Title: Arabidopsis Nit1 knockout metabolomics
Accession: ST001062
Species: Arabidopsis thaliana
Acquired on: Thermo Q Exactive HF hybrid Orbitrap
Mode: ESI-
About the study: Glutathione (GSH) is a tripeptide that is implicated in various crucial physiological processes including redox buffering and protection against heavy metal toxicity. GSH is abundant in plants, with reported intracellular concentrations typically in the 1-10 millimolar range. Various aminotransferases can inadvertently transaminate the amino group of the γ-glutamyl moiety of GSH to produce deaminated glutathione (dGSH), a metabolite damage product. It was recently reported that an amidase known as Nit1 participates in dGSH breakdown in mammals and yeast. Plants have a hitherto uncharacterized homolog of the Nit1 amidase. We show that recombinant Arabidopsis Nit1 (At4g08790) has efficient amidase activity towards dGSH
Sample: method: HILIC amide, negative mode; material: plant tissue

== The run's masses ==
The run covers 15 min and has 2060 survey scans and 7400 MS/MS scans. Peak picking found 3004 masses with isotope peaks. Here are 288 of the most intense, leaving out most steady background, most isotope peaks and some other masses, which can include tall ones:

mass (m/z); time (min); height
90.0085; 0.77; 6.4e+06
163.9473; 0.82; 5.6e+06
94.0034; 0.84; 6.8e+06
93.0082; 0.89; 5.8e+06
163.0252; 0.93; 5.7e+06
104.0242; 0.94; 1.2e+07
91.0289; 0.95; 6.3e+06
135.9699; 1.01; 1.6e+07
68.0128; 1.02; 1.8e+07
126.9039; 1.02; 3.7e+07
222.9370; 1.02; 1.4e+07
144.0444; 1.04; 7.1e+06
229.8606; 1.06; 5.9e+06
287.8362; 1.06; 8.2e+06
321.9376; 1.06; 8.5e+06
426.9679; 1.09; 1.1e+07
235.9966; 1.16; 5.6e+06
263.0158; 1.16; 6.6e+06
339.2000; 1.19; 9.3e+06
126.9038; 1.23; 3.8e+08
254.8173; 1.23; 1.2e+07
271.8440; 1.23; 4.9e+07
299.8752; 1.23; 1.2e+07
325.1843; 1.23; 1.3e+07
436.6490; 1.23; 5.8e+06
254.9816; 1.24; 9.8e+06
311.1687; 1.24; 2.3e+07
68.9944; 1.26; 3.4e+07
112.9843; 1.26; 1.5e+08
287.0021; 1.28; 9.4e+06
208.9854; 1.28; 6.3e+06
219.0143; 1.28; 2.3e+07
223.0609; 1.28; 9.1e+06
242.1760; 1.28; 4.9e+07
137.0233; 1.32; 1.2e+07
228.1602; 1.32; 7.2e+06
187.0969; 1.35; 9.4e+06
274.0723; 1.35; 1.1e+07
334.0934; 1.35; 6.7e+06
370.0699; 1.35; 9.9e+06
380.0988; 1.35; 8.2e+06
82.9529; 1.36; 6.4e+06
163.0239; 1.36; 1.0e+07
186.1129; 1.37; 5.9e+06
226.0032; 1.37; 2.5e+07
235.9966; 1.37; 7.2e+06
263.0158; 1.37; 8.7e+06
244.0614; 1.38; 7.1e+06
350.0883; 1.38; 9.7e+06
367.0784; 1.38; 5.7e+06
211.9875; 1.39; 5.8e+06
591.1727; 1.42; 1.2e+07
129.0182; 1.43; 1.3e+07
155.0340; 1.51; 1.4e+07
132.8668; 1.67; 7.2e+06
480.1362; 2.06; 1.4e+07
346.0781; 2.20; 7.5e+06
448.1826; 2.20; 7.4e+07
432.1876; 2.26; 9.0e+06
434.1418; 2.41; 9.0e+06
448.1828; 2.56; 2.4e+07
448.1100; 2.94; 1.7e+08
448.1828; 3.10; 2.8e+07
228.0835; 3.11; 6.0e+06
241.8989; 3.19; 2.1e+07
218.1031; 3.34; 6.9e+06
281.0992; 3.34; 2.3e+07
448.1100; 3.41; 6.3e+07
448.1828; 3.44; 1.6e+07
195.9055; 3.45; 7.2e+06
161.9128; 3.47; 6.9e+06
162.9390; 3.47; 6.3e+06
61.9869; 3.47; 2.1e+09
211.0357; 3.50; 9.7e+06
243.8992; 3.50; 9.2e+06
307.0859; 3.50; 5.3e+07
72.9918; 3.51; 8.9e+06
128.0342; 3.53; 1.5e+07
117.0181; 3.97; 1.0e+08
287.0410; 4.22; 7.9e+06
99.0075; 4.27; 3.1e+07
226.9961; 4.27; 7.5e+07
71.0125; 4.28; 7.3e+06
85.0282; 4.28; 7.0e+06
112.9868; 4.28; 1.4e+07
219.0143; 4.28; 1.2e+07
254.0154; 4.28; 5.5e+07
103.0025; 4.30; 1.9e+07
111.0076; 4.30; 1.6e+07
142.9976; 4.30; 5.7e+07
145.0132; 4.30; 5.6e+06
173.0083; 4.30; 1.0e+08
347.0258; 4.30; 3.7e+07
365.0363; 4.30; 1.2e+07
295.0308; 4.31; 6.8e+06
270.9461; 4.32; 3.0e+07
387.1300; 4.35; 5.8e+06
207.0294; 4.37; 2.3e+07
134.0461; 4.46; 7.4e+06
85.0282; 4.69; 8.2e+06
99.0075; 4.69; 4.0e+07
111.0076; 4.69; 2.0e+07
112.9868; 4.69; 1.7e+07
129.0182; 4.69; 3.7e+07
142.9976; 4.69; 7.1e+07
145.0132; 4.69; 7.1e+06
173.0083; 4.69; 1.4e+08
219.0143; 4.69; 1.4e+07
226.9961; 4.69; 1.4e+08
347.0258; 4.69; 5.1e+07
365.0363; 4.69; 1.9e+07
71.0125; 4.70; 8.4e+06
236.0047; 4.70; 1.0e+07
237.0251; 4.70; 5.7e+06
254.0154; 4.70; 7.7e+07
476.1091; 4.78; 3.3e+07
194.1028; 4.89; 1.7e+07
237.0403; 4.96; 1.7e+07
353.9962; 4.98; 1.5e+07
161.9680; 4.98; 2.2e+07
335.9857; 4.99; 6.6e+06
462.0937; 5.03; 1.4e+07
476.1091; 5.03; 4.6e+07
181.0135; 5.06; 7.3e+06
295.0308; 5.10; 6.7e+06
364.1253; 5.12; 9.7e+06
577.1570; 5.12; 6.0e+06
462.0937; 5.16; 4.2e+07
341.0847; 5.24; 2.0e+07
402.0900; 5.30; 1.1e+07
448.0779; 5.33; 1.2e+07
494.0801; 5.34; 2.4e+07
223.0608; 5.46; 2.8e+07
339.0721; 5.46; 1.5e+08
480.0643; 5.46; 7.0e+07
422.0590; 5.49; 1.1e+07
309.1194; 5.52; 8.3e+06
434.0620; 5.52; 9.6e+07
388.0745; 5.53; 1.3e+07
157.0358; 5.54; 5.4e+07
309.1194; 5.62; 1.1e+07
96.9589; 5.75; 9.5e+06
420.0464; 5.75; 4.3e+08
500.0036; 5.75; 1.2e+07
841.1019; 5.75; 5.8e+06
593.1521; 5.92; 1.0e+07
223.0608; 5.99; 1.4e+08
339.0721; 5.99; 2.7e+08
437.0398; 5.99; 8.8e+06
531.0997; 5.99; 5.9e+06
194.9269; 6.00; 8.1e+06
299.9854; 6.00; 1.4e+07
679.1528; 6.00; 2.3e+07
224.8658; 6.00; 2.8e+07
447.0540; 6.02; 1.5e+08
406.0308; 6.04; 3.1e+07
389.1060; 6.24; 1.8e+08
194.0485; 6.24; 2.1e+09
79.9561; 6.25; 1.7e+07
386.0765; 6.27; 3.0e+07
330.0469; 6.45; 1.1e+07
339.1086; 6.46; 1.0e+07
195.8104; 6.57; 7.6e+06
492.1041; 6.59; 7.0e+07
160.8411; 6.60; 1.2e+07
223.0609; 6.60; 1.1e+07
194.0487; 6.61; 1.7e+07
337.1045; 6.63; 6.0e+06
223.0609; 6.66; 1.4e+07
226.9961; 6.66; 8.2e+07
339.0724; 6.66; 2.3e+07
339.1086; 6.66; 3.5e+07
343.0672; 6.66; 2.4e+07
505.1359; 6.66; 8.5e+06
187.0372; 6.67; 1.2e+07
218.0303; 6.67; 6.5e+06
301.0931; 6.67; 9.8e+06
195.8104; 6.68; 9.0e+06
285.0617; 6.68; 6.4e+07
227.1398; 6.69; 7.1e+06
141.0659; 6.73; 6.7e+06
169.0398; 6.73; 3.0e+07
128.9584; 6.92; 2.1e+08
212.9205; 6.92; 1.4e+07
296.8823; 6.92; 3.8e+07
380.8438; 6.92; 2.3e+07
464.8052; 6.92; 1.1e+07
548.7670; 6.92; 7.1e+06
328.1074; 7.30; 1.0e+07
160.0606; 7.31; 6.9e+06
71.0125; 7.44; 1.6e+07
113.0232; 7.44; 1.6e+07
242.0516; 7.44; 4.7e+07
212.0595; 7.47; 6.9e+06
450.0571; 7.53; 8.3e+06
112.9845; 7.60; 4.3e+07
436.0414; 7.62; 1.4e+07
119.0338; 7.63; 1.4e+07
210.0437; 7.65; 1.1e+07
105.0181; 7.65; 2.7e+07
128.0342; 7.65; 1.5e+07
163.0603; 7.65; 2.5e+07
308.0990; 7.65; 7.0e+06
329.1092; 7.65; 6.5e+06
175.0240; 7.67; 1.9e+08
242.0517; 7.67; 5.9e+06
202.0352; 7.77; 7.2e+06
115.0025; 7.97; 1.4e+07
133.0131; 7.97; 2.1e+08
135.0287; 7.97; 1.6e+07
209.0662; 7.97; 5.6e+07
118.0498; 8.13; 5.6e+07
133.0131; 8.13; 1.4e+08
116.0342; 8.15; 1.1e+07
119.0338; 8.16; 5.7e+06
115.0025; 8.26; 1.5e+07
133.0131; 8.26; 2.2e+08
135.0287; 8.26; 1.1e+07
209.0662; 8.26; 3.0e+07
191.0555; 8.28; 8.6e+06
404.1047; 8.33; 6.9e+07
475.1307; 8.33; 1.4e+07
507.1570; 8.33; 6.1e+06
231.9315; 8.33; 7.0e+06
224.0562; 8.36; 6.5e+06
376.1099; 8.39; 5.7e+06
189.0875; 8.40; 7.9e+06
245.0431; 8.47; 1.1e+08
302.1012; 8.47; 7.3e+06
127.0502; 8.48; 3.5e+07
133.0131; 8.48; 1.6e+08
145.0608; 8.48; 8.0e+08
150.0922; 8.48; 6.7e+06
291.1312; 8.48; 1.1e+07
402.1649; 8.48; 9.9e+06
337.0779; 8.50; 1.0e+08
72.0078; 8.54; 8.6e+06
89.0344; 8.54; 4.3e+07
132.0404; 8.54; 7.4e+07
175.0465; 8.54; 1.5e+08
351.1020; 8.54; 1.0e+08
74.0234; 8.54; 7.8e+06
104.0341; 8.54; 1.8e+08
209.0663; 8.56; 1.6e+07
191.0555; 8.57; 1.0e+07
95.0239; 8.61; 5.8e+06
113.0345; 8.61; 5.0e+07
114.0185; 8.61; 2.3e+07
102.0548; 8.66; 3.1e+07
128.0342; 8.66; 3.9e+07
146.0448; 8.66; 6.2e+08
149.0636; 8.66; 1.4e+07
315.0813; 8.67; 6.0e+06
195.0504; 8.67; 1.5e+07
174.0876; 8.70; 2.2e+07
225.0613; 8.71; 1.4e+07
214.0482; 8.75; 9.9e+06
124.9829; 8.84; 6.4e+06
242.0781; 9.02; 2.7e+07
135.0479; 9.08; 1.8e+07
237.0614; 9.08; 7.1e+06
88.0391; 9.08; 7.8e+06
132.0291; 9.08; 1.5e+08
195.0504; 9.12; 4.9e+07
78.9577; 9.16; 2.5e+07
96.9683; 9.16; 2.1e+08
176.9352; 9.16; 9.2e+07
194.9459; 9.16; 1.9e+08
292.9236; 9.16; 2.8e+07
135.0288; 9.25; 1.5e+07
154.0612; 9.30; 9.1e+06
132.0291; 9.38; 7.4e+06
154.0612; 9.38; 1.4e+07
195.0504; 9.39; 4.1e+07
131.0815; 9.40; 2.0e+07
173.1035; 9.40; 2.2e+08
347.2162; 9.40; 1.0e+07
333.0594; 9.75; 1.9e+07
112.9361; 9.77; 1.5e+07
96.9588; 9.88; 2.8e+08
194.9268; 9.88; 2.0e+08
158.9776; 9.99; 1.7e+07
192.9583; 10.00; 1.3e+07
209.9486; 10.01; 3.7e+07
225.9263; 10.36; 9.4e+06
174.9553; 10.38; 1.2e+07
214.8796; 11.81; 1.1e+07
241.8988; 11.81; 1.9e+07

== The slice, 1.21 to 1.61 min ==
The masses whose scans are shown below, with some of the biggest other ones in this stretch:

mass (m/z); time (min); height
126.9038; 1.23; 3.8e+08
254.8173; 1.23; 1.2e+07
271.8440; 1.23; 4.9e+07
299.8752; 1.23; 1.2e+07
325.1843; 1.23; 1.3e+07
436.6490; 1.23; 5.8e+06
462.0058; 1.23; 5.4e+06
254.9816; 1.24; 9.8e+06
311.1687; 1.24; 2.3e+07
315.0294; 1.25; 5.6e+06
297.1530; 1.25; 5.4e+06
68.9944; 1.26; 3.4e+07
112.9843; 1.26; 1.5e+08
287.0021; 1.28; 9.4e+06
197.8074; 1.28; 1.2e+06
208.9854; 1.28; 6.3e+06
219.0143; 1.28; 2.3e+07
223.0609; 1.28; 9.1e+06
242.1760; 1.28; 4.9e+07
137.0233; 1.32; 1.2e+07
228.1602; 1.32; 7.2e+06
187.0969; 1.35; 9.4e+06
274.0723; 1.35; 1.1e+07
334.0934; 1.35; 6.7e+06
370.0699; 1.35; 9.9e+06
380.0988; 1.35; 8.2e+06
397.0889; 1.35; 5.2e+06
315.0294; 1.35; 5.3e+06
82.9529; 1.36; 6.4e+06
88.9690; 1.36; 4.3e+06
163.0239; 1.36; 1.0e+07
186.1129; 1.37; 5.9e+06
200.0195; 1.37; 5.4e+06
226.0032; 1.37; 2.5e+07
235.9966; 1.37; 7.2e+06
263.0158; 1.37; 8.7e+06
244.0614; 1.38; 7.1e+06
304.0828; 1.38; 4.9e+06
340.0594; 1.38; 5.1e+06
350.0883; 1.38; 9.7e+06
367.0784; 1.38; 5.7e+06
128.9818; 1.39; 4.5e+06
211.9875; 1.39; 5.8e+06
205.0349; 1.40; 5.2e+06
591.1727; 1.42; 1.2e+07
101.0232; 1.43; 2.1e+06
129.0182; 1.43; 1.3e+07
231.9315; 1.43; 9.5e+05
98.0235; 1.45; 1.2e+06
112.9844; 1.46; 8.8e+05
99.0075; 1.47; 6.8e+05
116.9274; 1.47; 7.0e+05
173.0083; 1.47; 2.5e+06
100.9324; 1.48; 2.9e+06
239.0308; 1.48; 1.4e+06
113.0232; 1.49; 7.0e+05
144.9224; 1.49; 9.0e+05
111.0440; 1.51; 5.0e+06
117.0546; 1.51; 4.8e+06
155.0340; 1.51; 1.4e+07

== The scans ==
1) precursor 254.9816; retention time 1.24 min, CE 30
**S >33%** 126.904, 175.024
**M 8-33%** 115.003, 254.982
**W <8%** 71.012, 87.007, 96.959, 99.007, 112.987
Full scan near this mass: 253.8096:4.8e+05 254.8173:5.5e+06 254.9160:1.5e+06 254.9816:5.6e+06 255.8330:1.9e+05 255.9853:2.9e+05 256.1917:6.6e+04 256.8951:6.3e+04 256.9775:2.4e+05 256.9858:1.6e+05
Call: Likely formula C6H8O9S ([M-H]-, ion C6H7O9S-). Estimated probability 0.99.
Peaks: 254.982: C6H7O9S- precursor; 175.024: C6H7O6- loss of SO3; 115.003: C4H3O4-; 71.012: C3H3O2-
Candidates for C6H8O9S [M-H]-, with the chance of each: ascorbic acid 2-sulfate, O=C1OC(C(O)CO)C(O)=C1OS(=O)(=O)O 25%; Ascorbic acid 3-sulfate, O=C1OC(C(O)CO)C(OS(=O)(=O)O)=C1O 12%; none of these 63%

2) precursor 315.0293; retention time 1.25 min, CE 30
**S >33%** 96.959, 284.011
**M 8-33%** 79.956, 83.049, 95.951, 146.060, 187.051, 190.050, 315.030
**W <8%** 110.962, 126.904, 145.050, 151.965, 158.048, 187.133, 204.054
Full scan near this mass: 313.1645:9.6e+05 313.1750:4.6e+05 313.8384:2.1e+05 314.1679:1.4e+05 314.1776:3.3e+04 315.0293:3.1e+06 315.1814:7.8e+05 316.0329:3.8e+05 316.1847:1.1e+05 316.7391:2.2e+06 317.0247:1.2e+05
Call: Best ion formula, uncertain: C11H11N2O7S-. Estimated probability 0.66.
Peaks: 315.030: C11H11N2O7S- precursor; 190.050: C10H8NO3-; 187.051: C10H7N2O2-; 146.060: C9H8NO-; 96.959: HO4S-; 83.049: C5H7O-

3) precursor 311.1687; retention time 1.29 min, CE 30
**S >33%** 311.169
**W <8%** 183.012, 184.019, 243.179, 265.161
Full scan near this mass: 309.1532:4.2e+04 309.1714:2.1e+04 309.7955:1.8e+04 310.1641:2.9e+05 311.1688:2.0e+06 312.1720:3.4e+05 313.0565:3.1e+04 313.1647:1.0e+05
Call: Best ion formula, uncertain: C17H27O3S-. This scan alone may not settle the call. Estimated probability 0.80.
Peaks: 311.169: C17H27O3S- precursor; 265.161: C16H25OS- loss of CH2O2; 183.012: C8H7O3S-

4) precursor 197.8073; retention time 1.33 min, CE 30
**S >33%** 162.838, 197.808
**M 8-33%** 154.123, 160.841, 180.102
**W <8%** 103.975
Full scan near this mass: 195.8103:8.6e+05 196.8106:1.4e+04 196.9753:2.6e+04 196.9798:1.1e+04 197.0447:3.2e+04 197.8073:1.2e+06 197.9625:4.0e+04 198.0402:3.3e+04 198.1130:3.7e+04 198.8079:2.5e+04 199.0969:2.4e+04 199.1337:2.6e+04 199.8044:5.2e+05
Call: Reads as inorganic or metal-containing ion. Estimated probability 0.80.

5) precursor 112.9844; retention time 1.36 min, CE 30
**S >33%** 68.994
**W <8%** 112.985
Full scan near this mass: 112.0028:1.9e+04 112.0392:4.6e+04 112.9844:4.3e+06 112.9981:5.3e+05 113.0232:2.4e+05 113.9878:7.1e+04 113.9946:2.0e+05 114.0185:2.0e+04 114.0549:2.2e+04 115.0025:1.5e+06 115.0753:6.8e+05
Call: [M-H]- of C2HF3O2, probably Trifluoroacetic acid, O=C(O)C(F)(F)F. Estimated probability 0.77. Class: Carboxylic acids and derivatives. This scan alone may not settle the call.
Peaks: 112.985: C2F3O2- precursor; 68.994: CF3- loss of CO2
Candidates for C2HF3O2 [M-H]-, with the chance of each: Trifluoroacetic acid, O=C(O)C(F)(F)F 77%; none of these 23%

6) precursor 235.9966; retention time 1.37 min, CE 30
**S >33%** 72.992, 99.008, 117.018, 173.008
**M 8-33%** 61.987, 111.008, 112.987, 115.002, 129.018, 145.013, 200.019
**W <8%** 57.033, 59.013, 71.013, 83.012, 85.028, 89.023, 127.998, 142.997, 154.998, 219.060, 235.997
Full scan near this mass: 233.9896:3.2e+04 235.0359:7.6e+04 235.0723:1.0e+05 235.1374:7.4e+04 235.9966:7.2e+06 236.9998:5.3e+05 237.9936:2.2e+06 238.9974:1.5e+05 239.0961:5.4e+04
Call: Best ion formula, uncertain: C7H7ClNO6-. Estimated probability 0.66.
Peaks: 235.997: C7H7ClNO6- precursor; 200.019: C7H6NO6- loss of HCl; 173.008: C6H5O6- loss of CH2ClN; 145.013: C5H5O5- loss of C2H2ClNO; 142.997: C5H3O5- loss of C2H4ClNO; 129.018: C5H5O4-; 127.998: C4H2NO4-; 117.018: C4H5O4-; 115.002: C4H3O4-; 112.987: C4HO4-; 111.008: C5H3O3-; 99.008: C4H3O3-; 83.012: C4H3O2-; 72.992: C2HO3-; 71.013: C3H3O2-; 59.013: C2H3O2-; 57.033: C3H5O-

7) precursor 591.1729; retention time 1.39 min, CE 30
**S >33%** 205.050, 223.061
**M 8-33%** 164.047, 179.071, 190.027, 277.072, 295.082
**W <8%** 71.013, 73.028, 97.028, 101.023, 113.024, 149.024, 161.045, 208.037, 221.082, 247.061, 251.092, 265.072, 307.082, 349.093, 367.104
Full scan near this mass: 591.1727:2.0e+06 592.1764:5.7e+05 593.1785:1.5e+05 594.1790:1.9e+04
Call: Likely Disinapoyl Hexoside, COc1cc(C=CC(=O)OC2OC(CO)C(O)C(O)C2OC(=O)C=Cc2cc(OC)c(O)c(OC)c2)cc(OC)c1O or a close isomer (C28H32O14, [M-H]-). Estimated probability 0.88. Class: Cinnamic acids and derivatives.
Peaks: 295.082: C14H15O7-; 277.072: C14H13O6-; 265.072: C13H13O6-; 251.092: C13H15O5-; 247.061: C13H11O5-; 223.061: C11H11O5-; 205.050: C11H9O4-; 179.071: C10H11O3-; 161.045: C6H9O5-; 149.024: C8H5O3-; 101.023: C4H5O3-; 73.028: C3H5O2-
Candidates for C28H32O14 [M-H]-, with the chance of each: Disinapoyl Hexoside, COc1cc(C=CC(=O)OC2OC(CO)C(O)C(O)C2OC(=O)C=Cc2cc(OC)c(O)c(OC)c2)cc(OC)c1O 26%; none of these 74%

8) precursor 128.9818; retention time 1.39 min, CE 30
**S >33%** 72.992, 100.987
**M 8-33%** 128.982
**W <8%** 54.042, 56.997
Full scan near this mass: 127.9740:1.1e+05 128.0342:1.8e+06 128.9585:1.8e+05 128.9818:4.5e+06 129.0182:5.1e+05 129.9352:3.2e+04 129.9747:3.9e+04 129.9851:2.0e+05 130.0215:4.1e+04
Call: Likely formula C4H2O5 ([M-H]-, ion C4HO5-). Estimated probability 0.76.
Peaks: 128.982: C4HO5- precursor; 100.987: C3HO4- loss of CO; 72.992: C2HO3- loss of C2O2; 56.997: C2HO2- loss of C2O3

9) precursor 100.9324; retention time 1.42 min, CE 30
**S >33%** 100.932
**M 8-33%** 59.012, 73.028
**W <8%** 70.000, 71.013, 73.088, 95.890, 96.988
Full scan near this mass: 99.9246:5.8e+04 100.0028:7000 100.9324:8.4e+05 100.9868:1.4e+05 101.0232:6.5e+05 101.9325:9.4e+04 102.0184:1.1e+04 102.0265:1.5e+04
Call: Formula: undetermined. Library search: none. The spectrum may be mixed.

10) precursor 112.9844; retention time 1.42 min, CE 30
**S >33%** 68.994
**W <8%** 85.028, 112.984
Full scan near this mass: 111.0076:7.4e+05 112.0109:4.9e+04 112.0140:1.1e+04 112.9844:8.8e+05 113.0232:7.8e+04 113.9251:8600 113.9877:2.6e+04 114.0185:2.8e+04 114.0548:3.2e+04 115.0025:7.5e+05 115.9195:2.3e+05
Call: [M-H]- of C2HF3O2, probably Trifluoroacetic acid, O=C(O)C(F)(F)F. Estimated probability 0.77.
Peaks: 112.984: C2F3O2- precursor; 68.994: CF3- loss of CO2
Candidates for C2HF3O2 [M-H]-, with the chance of each: Trifluoroacetic acid, O=C(O)C(F)(F)F 77%; none of these 23%

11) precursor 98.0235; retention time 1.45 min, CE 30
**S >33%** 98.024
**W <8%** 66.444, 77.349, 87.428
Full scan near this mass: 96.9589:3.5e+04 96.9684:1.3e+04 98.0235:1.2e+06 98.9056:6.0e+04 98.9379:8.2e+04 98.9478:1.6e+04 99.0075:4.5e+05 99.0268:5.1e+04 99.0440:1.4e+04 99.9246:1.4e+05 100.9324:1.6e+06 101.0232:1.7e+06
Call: Best ion formula, uncertain: C4H4NO2-. May be an in-source fragment.

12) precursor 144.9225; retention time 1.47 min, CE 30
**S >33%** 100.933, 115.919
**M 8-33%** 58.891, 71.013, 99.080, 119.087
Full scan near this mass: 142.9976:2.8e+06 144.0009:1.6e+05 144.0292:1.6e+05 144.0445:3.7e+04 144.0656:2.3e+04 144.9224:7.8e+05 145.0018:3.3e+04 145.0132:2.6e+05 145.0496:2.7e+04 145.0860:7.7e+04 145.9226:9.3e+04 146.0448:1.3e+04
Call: Reads as inorganic or metal-containing ion. Estimated probability 0.80.

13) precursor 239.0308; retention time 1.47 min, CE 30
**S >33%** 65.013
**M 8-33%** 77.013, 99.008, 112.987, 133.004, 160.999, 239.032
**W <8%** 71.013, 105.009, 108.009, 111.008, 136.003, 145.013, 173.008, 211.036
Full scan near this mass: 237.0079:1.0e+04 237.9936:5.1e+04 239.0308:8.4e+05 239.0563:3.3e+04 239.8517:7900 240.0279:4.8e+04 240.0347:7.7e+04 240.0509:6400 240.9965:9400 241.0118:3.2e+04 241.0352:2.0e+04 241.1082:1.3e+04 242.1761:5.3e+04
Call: Likely formula C9H8N2O6 ([M-H]-, ion C9H7N2O6-). Estimated probability 0.70.
Peaks: 239.032: C9H7N2O6- precursor; 173.008: C6H5O6- loss of C3H2N2; 112.987: C4HO4-; 111.008: C5H3O3-; 99.008: C4H3O3-; 77.013: C4HN2-; 71.013: C3H3O2-; 65.013: C3HN2-

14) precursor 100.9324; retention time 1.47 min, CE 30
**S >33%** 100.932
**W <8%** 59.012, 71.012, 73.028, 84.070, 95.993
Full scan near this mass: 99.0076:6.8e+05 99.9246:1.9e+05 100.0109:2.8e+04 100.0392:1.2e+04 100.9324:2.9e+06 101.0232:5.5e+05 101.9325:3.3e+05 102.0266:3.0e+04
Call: Formula: undetermined. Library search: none.

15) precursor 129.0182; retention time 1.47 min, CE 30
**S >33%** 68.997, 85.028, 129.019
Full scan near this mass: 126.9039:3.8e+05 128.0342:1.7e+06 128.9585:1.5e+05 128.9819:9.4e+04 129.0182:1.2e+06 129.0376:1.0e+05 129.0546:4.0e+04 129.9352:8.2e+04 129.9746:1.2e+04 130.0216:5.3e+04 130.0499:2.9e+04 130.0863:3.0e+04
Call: Composition C5H5O4-; not identified further. This scan alone may not settle the call. Estimated probability 0.98.
Peaks: 129.019: C5H5O4- precursor; 85.028: C4H5O2- loss of CO2; 68.997: C3HO2- loss of C2H4O2

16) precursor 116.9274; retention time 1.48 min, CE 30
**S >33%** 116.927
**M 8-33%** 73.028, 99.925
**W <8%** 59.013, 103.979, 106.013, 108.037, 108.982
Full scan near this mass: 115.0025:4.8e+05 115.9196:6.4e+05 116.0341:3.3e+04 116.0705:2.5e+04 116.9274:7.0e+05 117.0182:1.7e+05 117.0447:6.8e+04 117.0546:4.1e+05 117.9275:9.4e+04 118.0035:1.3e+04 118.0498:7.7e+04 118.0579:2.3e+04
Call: Formula: undetermined. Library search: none. The spectrum may be mixed.

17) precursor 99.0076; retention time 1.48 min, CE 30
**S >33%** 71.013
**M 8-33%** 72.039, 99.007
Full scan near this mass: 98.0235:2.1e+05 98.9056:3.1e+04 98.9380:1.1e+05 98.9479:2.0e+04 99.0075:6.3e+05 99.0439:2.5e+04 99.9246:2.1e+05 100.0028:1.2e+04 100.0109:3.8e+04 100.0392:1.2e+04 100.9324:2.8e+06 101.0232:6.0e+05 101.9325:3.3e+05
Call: Composition C4H3O3-; not identified further. This scan alone may not settle the call. Estimated probability 0.98.
Peaks: 99.007: C4H3O3- precursor; 71.013: C3H3O2- loss of CO

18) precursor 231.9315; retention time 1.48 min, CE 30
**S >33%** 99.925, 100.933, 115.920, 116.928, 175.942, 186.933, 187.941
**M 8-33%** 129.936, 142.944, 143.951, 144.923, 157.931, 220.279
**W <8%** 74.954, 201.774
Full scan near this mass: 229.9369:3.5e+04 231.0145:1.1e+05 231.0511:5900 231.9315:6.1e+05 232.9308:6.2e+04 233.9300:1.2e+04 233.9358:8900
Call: Reads as inorganic or metal-containing ion. Estimated probability 0.80.

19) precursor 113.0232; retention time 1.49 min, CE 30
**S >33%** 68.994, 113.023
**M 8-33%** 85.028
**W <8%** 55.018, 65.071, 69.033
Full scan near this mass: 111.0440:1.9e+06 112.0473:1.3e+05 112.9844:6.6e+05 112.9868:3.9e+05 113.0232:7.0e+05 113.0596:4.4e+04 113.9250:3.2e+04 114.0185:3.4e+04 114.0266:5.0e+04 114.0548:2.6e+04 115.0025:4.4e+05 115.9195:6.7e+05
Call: Composition C5H5O3-; not identified further. This scan alone may not settle the call. The spectrum may be mixed.

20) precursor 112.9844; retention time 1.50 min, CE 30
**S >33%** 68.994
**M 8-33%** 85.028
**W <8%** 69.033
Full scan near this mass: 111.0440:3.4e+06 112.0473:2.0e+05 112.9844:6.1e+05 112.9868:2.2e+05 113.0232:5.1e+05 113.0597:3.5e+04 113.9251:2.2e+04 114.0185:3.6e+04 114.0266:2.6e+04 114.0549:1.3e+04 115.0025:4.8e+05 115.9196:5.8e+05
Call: [M-H]- of C2HF3O2, probably Trifluoroacetic acid, O=C(O)C(F)(F)F. Estimated probability 0.81. Class: Carboxylic acids and derivatives. The spectrum may be mixed.
Peaks: 68.994: CF3- loss of CO2
Candidates for C2HF3O2 [M-H]-, with the chance of each: Trifluoroacetic acid, O=C(O)C(F)(F)F 81%; none of these 19%

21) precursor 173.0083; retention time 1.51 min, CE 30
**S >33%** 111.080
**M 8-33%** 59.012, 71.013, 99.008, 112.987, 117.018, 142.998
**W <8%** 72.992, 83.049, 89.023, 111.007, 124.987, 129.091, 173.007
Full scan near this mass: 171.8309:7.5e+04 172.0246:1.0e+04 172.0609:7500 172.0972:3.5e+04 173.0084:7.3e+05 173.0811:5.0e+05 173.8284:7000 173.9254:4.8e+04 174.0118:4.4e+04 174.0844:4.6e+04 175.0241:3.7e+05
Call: Composition C6H5O6-; not identified further. Estimated probability 1.00. Class: Lactones.
Peaks: 173.007: C6H5O6- precursor; 142.998: C5H3O5- loss of CH2O; 117.018: C4H5O4- loss of C2O2; 112.987: C4HO4- loss of C2H4O2; 99.008: C4H3O3- loss of C2H2O3; 71.013: C3H3O2-; 59.012: C2H3O2-

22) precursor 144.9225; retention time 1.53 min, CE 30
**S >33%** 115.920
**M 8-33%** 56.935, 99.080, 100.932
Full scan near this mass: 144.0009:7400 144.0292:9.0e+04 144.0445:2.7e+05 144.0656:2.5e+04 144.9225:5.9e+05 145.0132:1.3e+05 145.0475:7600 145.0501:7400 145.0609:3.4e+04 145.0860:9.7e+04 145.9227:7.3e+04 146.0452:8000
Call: Reads as inorganic or metal-containing ion. Estimated probability 0.80.

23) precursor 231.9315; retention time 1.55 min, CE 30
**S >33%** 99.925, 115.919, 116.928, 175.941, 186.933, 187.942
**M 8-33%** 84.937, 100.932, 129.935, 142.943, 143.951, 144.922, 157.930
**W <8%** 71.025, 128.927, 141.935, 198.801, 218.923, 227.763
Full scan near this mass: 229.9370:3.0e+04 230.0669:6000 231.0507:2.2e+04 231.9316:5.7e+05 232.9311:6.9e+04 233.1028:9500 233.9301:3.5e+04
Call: Reads as inorganic or metal-containing ion. Estimated probability 0.80.

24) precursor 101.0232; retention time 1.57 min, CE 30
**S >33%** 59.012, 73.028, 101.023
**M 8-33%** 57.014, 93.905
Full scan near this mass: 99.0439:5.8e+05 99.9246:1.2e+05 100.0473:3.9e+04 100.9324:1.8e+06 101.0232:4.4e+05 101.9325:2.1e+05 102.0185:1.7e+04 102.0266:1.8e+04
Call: Best ion formula, uncertain: C4H5O3-. This scan alone may not settle the call. Estimated probability 0.89. The spectrum may be mixed.
Peaks: 101.023: C4H5O3- precursor; 73.028: C3H5O2- loss of CO; 59.012: C2H3O2- loss of C2H2O

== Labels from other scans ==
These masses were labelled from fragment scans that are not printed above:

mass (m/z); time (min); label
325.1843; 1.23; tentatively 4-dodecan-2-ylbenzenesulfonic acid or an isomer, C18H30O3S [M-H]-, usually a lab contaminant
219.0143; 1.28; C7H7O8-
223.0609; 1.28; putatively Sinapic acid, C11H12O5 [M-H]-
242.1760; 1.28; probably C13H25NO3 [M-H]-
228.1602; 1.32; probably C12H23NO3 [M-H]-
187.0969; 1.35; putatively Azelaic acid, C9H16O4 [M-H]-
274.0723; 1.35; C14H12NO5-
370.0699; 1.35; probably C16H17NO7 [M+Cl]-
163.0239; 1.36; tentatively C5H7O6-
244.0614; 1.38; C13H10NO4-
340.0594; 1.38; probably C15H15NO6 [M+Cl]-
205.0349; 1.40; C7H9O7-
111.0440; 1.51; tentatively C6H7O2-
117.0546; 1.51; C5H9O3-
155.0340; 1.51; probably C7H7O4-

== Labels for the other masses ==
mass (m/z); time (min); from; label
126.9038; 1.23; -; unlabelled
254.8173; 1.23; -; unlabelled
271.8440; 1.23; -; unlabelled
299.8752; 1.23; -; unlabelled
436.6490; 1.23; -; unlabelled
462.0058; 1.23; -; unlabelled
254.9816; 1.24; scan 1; probably C6H8O9S [M-H]-
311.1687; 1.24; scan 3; tentatively C17H27O3S-
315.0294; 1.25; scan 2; tentatively C11H11N2O7S-
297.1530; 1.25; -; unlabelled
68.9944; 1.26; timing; probably an in-source fragment of the molecule that gives 112.9843 (likely Trifluoroacetic acid), usually a lab contaminant
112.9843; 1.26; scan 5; likely Trifluoroacetic acid, C2HF3O2 [M-H]-, usually a lab contaminant
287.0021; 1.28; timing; probably [M+HCOO+HCOONa]- of the molecule that gives 219.0143 (C6H6O6)
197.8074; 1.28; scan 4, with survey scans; probably an isotope peak of 195.8103
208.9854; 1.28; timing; probably [M+Cl]- of the molecule that gives 219.0143 (C6H6O6)
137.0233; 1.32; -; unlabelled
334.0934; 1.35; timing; probably [M-H]- of the molecule that gives 370.0699 (C16H17NO7)
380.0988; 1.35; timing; probably [M+HCOO]- of the molecule that gives 370.0699 (C16H17NO7)
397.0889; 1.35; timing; probably [M+NO3]- of the molecule that gives 370.0699 (C16H17NO7)
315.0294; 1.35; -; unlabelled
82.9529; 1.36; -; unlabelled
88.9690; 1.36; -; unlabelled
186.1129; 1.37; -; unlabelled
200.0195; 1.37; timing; probably [M-H]- of the molecule that gives 235.9966 (tentatively C7H7NO6)
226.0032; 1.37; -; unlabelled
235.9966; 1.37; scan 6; tentatively C7H7ClNO6-, which with 200.0195 and 263.0158 fits [M+Cl]- of C7H7NO6
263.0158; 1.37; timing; probably [M+NO3]- of the molecule that gives 235.9966 (tentatively C7H7NO6)
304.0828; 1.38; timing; probably [M-H]- of the molecule that gives 340.0594 (C15H15NO6)
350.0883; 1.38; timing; probably [M+HCOO]- of the molecule that gives 340.0594 (C15H15NO6)
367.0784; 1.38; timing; probably [M+NO3]- of the molecule that gives 340.0594 (C15H15NO6)
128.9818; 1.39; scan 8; probably C4H2O5 [M-H]-
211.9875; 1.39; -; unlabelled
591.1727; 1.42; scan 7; likely Disinapoyl Hexoside or an isomer, C28H32O14 [M-H]-
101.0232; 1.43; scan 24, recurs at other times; tentatively C4H5O3- (the spectrum may be mixed) (perhaps background, or a peak's tail)
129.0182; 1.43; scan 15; probably C5H5O4-
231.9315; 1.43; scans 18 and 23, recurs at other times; probably an inorganic or metal-containing ion (perhaps background, or a peak's tail)
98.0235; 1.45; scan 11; tentatively C4H4NO2-
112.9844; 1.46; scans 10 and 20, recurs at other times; likely Trifluoroacetic acid, C2HF3O2 [M-H]-, usually a lab contaminant (perhaps background, or a peak's tail)
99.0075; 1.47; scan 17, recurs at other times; probably C4H3O3- (perhaps background, or a peak's tail)
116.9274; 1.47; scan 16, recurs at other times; unlabelled (perhaps background, or a peak's tail)
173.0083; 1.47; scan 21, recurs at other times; C6H5O6- (perhaps background, or a peak's tail)
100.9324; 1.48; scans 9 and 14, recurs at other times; unlabelled (perhaps background, or a peak's tail)
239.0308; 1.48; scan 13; probably C9H8N2O6 [M-H]-
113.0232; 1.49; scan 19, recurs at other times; probably C5H5O3- (the spectrum may be mixed) (perhaps background, or a peak's tail)
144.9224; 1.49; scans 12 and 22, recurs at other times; probably an inorganic or metal-containing ion (perhaps background, or a peak's tail)

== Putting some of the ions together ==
- At 1.26 min, 2 masses probably come from one molecule, likely Trifluoroacetic acid (C2HF3O2), usually a lab contaminant: 112.9843 [M-H]- and 68.9944 fragment.
- At 1.28 min, 3 masses probably come from one molecule, C6H6O6: 219.0143 [M+HCOO]-, 208.9854 [M+Cl]- and 287.0021 [M+HCOO+HCOONa]-.
- At 1.35 min, 4 masses probably come from one molecule, C16H17NO7: 370.0699 [M+Cl]-, 334.0934 [M-H]-, 380.0988 [M+HCOO]- and 397.0889 [M+NO3]-.
- At 1.37 min, 3 masses probably come from one molecule, C7H7NO6: 235.9966 [M+Cl]-, 200.0195 [M-H]- and 263.0158 [M+NO3]-.
- At 1.38 min, 4 masses probably come from one molecule, C15H15NO6: 340.0594 [M+Cl]-, 304.0828 [M-H]-, 350.0883 [M+HCOO]- and 367.0784 [M+NO3]-.